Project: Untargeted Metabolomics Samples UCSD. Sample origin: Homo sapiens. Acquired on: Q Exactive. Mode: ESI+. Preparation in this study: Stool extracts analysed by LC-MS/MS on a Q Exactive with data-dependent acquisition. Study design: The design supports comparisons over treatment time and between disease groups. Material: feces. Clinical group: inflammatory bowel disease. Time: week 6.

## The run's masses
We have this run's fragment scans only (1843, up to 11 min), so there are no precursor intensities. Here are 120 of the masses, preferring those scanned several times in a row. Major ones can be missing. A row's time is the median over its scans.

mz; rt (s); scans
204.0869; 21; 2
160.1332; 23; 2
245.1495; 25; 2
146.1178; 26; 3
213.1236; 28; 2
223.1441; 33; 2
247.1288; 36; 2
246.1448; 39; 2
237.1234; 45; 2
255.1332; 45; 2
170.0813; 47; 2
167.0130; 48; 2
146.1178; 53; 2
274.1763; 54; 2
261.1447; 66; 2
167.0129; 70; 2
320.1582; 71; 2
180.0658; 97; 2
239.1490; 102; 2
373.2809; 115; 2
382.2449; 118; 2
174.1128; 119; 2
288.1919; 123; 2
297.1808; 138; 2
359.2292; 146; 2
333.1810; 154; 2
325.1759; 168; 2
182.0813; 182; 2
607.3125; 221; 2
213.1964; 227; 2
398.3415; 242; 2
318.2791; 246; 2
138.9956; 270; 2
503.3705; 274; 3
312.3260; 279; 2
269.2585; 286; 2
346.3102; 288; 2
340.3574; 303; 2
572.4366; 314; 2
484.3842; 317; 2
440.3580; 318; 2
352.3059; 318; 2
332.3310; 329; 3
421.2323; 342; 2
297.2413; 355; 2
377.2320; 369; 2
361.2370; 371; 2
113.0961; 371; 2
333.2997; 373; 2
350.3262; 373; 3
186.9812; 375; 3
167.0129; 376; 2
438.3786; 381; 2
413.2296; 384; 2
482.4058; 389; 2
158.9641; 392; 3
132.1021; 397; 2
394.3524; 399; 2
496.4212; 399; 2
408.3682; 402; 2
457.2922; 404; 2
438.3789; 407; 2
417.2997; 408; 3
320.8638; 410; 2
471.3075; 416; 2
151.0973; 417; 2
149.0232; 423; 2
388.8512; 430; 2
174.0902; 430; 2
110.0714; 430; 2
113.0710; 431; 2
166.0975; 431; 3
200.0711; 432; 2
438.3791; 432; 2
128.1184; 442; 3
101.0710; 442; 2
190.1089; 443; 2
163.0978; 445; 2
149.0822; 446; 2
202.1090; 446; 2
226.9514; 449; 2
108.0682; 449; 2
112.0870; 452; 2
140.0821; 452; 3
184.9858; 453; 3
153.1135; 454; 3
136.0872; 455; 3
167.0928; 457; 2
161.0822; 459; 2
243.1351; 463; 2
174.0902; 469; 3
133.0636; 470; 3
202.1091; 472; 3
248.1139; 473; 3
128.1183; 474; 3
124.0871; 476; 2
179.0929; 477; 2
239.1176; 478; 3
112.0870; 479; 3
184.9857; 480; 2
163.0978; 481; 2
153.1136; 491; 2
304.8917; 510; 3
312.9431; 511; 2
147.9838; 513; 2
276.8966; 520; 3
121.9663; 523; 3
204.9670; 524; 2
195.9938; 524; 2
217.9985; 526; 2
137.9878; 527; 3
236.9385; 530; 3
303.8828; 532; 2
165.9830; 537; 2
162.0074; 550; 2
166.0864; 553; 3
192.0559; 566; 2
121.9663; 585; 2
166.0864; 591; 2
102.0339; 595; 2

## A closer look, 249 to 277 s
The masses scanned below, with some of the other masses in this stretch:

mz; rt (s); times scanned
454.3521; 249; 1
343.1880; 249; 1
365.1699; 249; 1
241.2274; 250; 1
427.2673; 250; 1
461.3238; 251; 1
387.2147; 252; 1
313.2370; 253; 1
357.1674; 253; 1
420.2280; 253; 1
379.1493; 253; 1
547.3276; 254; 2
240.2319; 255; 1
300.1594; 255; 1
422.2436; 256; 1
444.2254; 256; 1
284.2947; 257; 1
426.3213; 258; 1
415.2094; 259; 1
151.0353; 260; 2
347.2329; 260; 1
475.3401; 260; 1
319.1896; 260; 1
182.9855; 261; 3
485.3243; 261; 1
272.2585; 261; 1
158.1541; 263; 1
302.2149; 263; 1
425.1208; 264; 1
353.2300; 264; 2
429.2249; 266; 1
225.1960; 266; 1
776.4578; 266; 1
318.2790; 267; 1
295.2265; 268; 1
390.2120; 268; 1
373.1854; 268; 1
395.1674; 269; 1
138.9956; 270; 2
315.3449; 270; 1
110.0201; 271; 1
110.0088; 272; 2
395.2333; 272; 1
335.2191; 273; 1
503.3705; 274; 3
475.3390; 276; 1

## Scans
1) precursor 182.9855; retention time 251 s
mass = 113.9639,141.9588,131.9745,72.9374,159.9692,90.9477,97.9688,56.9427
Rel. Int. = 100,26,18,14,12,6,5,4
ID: Likely inorganic or metal-containing ion. Estimated probability 0.80.

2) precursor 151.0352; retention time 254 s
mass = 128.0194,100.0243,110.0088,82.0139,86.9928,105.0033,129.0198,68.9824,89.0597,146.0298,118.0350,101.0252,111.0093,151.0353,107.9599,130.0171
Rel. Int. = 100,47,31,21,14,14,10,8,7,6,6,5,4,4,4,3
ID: Likely magnesium adduct ion: MgC5H7N2O2+. Estimated probability 0.79.

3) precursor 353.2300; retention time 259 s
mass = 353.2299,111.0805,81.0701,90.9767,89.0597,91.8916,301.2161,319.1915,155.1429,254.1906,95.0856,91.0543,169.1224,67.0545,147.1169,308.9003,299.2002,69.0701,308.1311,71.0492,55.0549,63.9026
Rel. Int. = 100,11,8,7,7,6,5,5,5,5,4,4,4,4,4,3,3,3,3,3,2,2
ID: Tentative composition C18H34NaO5+. This scan alone may not settle the call. Estimated probability 0.74.
Annotated peaks:
  m/z 353.2299 precursor
  m/z 169.1224 C10H17O2+
  m/z 155.1429 C10H19O+
  m/z 147.1169 C11H15+
  m/z 111.0805 C7H11O+
  m/z 95.0856 C7H11+
  m/z 91.0543 C7H7+
  m/z 81.0701 C6H9+
  m/z 71.0492 C4H7O+
  m/z 69.0701 C5H9+
  m/z 67.0545 C5H7+
  m/z 55.0549 C4H7+

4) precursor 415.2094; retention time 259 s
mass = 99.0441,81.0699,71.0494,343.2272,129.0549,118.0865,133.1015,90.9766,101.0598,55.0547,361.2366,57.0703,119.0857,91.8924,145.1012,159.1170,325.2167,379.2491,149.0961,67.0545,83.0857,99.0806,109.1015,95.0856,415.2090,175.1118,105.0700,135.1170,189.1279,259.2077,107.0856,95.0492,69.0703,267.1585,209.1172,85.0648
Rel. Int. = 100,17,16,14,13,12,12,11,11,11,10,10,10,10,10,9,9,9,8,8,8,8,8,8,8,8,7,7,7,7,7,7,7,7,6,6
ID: Tentative composition C22H32NaO6+. Estimated probability 0.81.
Annotated peaks:
  m/z 415.2090 precursor
  m/z 267.1585 C15H23O4+
  m/z 209.1172 C12H17O3+
  m/z 189.1279 C13H17O+
  m/z 175.1118 C12H15O+
  m/z 159.1170 C12H15+
  m/z 149.0961 C10H13O+
  m/z 145.1012 C11H13+
  m/z 135.1170 C10H15+
  m/z 133.1015 C10H13+
  m/z 129.0549 C6H9O3+
  m/z 119.0857 C9H11+
  m/z 109.1015 C8H13+
  m/z 107.0856 C8H11+
  m/z 105.0700 C8H9+
  m/z 101.0598 C5H9O2+
  m/z 99.0806 C6H11O+
  m/z 99.0441 C5H7O2+
  m/z 95.0856 C7H11+
  m/z 95.0492 C6H7O+
  m/z 85.0648 C5H9O+
  m/z 83.0857 C6H11+
  m/z 81.0699 C6H9+
  m/z 71.0494 C4H7O+
  m/z 69.0703 C5H9+
  m/z 67.0545 C5H7+
  m/z 57.0703 C4H9+
  m/z 55.0547 C4H7+

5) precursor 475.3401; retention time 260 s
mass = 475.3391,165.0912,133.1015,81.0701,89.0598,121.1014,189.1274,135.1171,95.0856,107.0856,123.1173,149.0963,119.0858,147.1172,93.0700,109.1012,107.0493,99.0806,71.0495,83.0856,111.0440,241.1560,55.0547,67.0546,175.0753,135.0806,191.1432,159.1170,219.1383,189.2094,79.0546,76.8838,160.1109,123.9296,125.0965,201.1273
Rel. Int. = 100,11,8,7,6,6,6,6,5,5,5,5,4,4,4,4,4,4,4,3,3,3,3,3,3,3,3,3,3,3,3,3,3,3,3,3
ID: C27H48NaO5+; most likely C27H48O5 as [M+Na]+. No structure assigned. This ion alone may not settle the call. Estimated probability 0.79.
Annotated peaks:
  m/z 475.3391 precursor
  m/z 241.1560 C15H22NaO+
  m/z 219.1383 C14H19O2+
  m/z 201.1273 C14H17O+
  m/z 191.1432 C13H19O+
  m/z 189.1274 C13H17O+
  m/z 175.0753 C11H11O2+
  m/z 165.0912 C10H13O2+
  m/z 159.1170 C12H15+
  m/z 149.0963 C10H13O+
  m/z 147.1172 C11H15+
  m/z 135.1171 C10H15+
  m/z 135.0806 C9H11O+
  m/z 133.1015 C10H13+
  m/z 125.0965 C8H13O+
  m/z 123.1173 C9H15+
  m/z 121.1014 C9H13+
  m/z 119.0858 C9H11+
  m/z 111.0440 C6H7O2+
  m/z 109.1012 C8H13+
  m/z 107.0856 C8H11+
  m/z 107.0493 C7H7O+
  m/z 99.0806 C6H11O+
  m/z 95.0856 C7H11+
  m/z 93.0700 C7H9+
  m/z 83.0856 C6H11+
  m/z 81.0701 C6H9+
  m/z 79.0546 C6H7+
  m/z 71.0495 C4H7O+
  m/z 67.0546 C5H7+
  m/z 55.0547 C4H7+

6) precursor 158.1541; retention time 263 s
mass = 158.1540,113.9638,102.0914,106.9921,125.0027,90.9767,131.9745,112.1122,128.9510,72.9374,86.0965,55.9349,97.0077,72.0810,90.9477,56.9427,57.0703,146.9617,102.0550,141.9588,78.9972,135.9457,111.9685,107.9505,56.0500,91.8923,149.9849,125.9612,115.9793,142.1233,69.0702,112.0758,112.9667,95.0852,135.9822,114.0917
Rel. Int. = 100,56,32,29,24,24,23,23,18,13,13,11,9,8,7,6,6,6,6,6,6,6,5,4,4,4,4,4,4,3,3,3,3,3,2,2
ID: Tentative composition C9H20NO+. Some main peaks are unassigned, so the spectrum may be mixed.

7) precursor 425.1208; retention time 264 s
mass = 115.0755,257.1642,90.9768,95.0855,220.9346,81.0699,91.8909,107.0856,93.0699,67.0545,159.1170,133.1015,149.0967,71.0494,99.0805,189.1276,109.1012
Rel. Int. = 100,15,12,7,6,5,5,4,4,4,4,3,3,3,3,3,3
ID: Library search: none. No confident formula. By mass alone: 115.0755 C6H11O2+, 95.0855 C7H11+, 81.0699 C6H9+.

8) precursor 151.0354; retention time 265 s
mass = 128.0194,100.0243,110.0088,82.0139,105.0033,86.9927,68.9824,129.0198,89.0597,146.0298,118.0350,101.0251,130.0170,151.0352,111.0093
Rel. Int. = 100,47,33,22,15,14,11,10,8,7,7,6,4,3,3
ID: Likely magnesium adduct ion: MgC5H7N2O2+. Estimated probability 0.79.

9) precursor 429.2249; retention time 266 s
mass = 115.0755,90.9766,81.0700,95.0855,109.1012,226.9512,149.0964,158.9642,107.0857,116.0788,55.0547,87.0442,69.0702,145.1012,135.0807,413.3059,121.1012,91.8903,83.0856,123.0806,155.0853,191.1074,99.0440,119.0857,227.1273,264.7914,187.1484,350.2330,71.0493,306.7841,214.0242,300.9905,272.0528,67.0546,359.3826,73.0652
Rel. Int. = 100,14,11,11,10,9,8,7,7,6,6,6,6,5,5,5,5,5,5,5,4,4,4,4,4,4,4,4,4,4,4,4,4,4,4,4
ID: Tentative composition C23H34NaO6+. This ion alone may not settle the call. Estimated probability 0.63.
Annotated peaks:
  m/z 227.1273 C12H19O4+
  m/z 191.1074 C12H15O2+
  m/z 155.0853 C12H11+
  m/z 149.0964 C10H13O+
  m/z 145.1012 C11H13+
  m/z 135.0807 C9H11O+
  m/z 123.0806 C8H11O+
  m/z 121.1012 C9H13+
  m/z 119.0857 C9H11+
  m/z 115.0755 C6H11O2+
  m/z 109.1012 C8H13+
  m/z 107.0857 C8H11+
  m/z 99.0440 C5H7O2+
  m/z 95.0855 C7H11+
  m/z 87.0442 C4H7O2+
  m/z 83.0856 C6H11+
  m/z 81.0700 C6H9+
  m/z 69.0702 C5H9+
  m/z 55.0547 C4H7+

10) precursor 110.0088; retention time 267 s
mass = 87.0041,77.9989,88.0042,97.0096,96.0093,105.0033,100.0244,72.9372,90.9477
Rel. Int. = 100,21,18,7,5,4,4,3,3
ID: Likely magnesium adduct ion: MgC3H4NO2+. Estimated probability 0.94.

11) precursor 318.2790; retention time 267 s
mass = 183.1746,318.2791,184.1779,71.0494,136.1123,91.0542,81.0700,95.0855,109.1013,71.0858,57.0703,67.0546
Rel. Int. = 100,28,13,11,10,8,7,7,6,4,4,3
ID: C21H36NO+; most likely C21H36NO as [M]+. No structure assigned. Estimated probability 0.89.
Structure candidates for C21H36NO [M]+, most likely first:
  0.22 CCCCCCCCC(=O)CCC[N+](C)(C)Cc1ccccc1 (in silico)
  0.78 not listed
Annotated peaks:
  m/z 318.2791 precursor
  m/z 183.1746 C12H23O+
  m/z 136.1123 C9H14N+
  m/z 109.1013 C8H13+
  m/z 95.0855 C7H11+
  m/z 91.0542 C7H7+
  m/z 81.0700 C6H9+
  m/z 71.0494 C4H7O+

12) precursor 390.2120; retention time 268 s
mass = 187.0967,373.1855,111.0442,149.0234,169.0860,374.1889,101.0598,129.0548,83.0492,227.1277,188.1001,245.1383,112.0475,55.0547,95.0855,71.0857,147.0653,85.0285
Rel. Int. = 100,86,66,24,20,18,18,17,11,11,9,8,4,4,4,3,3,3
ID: The ion is C18H32NO8+. Estimated probability 1.00.
Annotated peaks:
  m/z 373.1855 C18H29O8+ (loss of NH3)
  m/z 245.1383 C12H21O5+
  m/z 227.1277 C12H19O4+
  m/z 187.0967 C9H15O4+
  m/z 169.0860 C9H13O3+
  m/z 149.0234 C8H5O3+
  m/z 129.0548 C6H9O3+
  m/z 111.0442 C6H7O2+
  m/z 101.0598 C5H9O2+
  m/z 83.0492 C5H7O+

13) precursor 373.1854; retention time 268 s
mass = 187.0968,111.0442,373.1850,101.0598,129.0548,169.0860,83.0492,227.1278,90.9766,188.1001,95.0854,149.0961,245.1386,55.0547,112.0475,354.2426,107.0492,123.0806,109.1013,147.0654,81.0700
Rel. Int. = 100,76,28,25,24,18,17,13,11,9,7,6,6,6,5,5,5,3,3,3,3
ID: The ion is C18H29O8+. Estimated probability 0.96.
Annotated peaks:
  m/z 373.1850 precursor
  m/z 245.1386 C12H21O5+
  m/z 227.1278 C12H19O4+
  m/z 187.0968 C9H15O4+
  m/z 169.0860 C9H13O3+
  m/z 149.0961 C10H13O+
  m/z 129.0548 C6H9O3+
  m/z 111.0442 C6H7O2+
  m/z 107.0492 C7H7O+
  m/z 101.0598 C5H9O2+
  m/z 95.0854 C7H11+
  m/z 83.0492 C5H7O+
  m/z 55.0547 C4H7+

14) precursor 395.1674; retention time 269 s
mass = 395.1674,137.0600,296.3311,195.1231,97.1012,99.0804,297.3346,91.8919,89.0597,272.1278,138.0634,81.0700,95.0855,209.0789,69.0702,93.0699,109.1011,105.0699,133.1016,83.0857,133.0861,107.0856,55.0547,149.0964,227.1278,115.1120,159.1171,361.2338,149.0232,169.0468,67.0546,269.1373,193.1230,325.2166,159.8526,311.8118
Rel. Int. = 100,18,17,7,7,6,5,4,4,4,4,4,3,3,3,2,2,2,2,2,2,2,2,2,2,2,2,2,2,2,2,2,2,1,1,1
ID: Tentative composition C18H28NaO8+. Estimated probability 0.60.
Annotated peaks:
  m/z 395.1674 precursor
  m/z 269.1373 C12H22NaO5+
  m/z 227.1278 C12H19O4+
  m/z 209.0789 C9H14NaO4+
  m/z 195.1231 C8H19O5+
  m/z 193.1230 C12H17O2+
  m/z 169.0468 C6H10NaO4+
  m/z 159.1171 C12H15+
  m/z 149.0964 C10H13O+
  m/z 149.0232 C8H5O3+
  m/z 137.0600 C8H9O2+
  m/z 133.1016 C10H13+
  m/z 133.0861 C6H13O3+
  m/z 115.1120 C7H15O+
  m/z 109.1011 C8H13+
  m/z 107.0856 C8H11+
  m/z 105.0699 C8H9+
  m/z 99.0804 C6H11O+
  m/z 97.1012 C7H13+
  m/z 95.0855 C7H11+
  m/z 93.0699 C7H9+
  m/z 89.0597 C4H9O2+
  m/z 83.0857 C6H11+
  m/z 81.0700 C6H9+
  m/z 69.0702 C5H9+
  m/z 67.0546 C5H7+
  m/z 55.0547 C4H7+

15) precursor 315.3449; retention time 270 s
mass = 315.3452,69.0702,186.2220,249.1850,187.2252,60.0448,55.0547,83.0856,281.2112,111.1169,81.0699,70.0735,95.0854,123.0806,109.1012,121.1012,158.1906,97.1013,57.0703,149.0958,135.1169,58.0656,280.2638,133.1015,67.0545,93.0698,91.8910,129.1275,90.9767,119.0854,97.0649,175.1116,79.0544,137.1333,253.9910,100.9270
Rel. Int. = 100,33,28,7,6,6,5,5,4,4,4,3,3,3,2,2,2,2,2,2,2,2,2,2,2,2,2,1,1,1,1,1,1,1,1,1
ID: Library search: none. No confident formula. By mass alone: 111.1169 C8H15+, 109.1012 C8H13+, 97.1013 C7H13+, 95.0854 C7H11+, 83.0856 C6H11+, 81.0699 C6H9+, 69.0702 C5H9+, 67.0545 C5H7+, 60.0448 C2H6NO+, 58.0656 C3H8N+, 57.0703 C4H9+, 55.0547 C4H7+.

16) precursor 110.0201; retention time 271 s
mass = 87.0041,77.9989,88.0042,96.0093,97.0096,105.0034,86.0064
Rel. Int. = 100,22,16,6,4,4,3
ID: Likely inorganic or metal-containing ion. This scan alone may not settle the call. Estimated probability 0.89.

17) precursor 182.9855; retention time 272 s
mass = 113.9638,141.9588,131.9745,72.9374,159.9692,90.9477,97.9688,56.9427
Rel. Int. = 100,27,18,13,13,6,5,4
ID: Likely inorganic or metal-containing ion. Estimated probability 0.80.

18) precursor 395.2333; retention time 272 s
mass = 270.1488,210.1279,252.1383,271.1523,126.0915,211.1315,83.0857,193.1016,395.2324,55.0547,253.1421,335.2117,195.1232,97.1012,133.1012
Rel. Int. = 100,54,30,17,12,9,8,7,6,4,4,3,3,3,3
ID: The ion is C24H31N2O3+. Estimated probability 0.97.
Annotated peaks:
  m/z 395.2324 precursor
  m/z 270.1488 C17H20NO2+
  m/z 252.1383 C17H18NO+
  m/z 210.1279 C15H16N+
  m/z 193.1016 C15H13+
  m/z 126.0915 C7H12NO+
  m/z 83.0857 C6H11+
  m/z 55.0547 C4H7+

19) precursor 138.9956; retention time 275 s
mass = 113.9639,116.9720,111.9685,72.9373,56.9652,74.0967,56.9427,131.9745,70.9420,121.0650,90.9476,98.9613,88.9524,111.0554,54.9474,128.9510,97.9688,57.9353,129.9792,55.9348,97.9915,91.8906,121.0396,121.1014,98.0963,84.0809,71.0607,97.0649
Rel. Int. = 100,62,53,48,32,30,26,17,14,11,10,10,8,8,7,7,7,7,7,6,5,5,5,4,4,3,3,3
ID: Likely inorganic or metal-containing ion. Estimated probability 0.80.

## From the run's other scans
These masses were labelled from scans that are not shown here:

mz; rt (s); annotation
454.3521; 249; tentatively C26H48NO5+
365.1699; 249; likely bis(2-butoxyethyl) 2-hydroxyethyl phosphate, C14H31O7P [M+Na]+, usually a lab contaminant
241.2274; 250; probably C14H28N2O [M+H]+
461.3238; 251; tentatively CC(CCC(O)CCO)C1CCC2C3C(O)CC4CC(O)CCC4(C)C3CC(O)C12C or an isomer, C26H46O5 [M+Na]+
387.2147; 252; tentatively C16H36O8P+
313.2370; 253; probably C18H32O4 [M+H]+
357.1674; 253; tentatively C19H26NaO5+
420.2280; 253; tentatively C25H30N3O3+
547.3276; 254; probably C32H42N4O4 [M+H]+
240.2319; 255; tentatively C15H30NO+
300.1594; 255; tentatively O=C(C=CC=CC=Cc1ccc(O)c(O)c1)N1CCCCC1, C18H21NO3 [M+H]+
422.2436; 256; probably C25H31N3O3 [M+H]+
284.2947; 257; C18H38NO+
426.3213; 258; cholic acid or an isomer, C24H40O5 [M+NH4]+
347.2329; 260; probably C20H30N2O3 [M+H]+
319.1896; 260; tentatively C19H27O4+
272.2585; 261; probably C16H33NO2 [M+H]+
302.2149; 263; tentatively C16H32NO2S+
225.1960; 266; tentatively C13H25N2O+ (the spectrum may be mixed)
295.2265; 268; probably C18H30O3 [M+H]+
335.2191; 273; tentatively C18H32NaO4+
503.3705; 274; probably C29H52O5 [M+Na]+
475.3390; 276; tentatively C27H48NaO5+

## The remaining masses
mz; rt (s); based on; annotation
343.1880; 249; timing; probably [M+H]+ of the molecule that gives 365.1699 (likely bis(2-butoxyethyl) 2-hydroxyethyl phosphate), usually a lab contaminant
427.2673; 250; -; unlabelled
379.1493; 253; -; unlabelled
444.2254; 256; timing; probably [M+Na]+ of the molecule that gives 422.2436 (C25H31N3O3)
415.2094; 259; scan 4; tentatively C22H32NaO6+
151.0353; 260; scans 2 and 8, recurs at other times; probably a magnesium adduct ion (perhaps background, or a peak's tail)
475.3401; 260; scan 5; probably C27H48O5 [M+Na]+
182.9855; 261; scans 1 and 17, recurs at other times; probably an inorganic or metal-containing ion (perhaps background, or a peak's tail)
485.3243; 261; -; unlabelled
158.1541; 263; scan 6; tentatively C9H20NO+ (the spectrum may be mixed)
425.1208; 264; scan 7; unlabelled
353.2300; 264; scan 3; tentatively C18H34NaO5+
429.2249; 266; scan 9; tentatively C23H34NaO6+
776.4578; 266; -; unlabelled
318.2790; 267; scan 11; probably C21H36NO [M]+
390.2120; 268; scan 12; C18H32NO8+
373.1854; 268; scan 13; C18H29O8+
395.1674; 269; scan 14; tentatively C18H28NaO8+
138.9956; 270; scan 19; probably an inorganic or metal-containing ion
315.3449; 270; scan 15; unlabelled
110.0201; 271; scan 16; probably an inorganic or metal-containing ion
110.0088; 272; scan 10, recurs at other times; probably a magnesium adduct ion (perhaps background, or a peak's tail)
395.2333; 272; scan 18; C24H31N2O3+

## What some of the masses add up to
- At 249 s, 2 masses probably come from one molecule, likely bis(2-butoxyethyl) 2-hydroxyethyl phosphate (C14H31O7P), usually a lab contaminant: 365.1699 [M+Na]+ and 343.1880 [M+H]+.
- At 256 s, 2 masses probably come from one molecule, C25H31N3O3: 422.2436 [M+H]+ and 444.2254 [M+Na]+.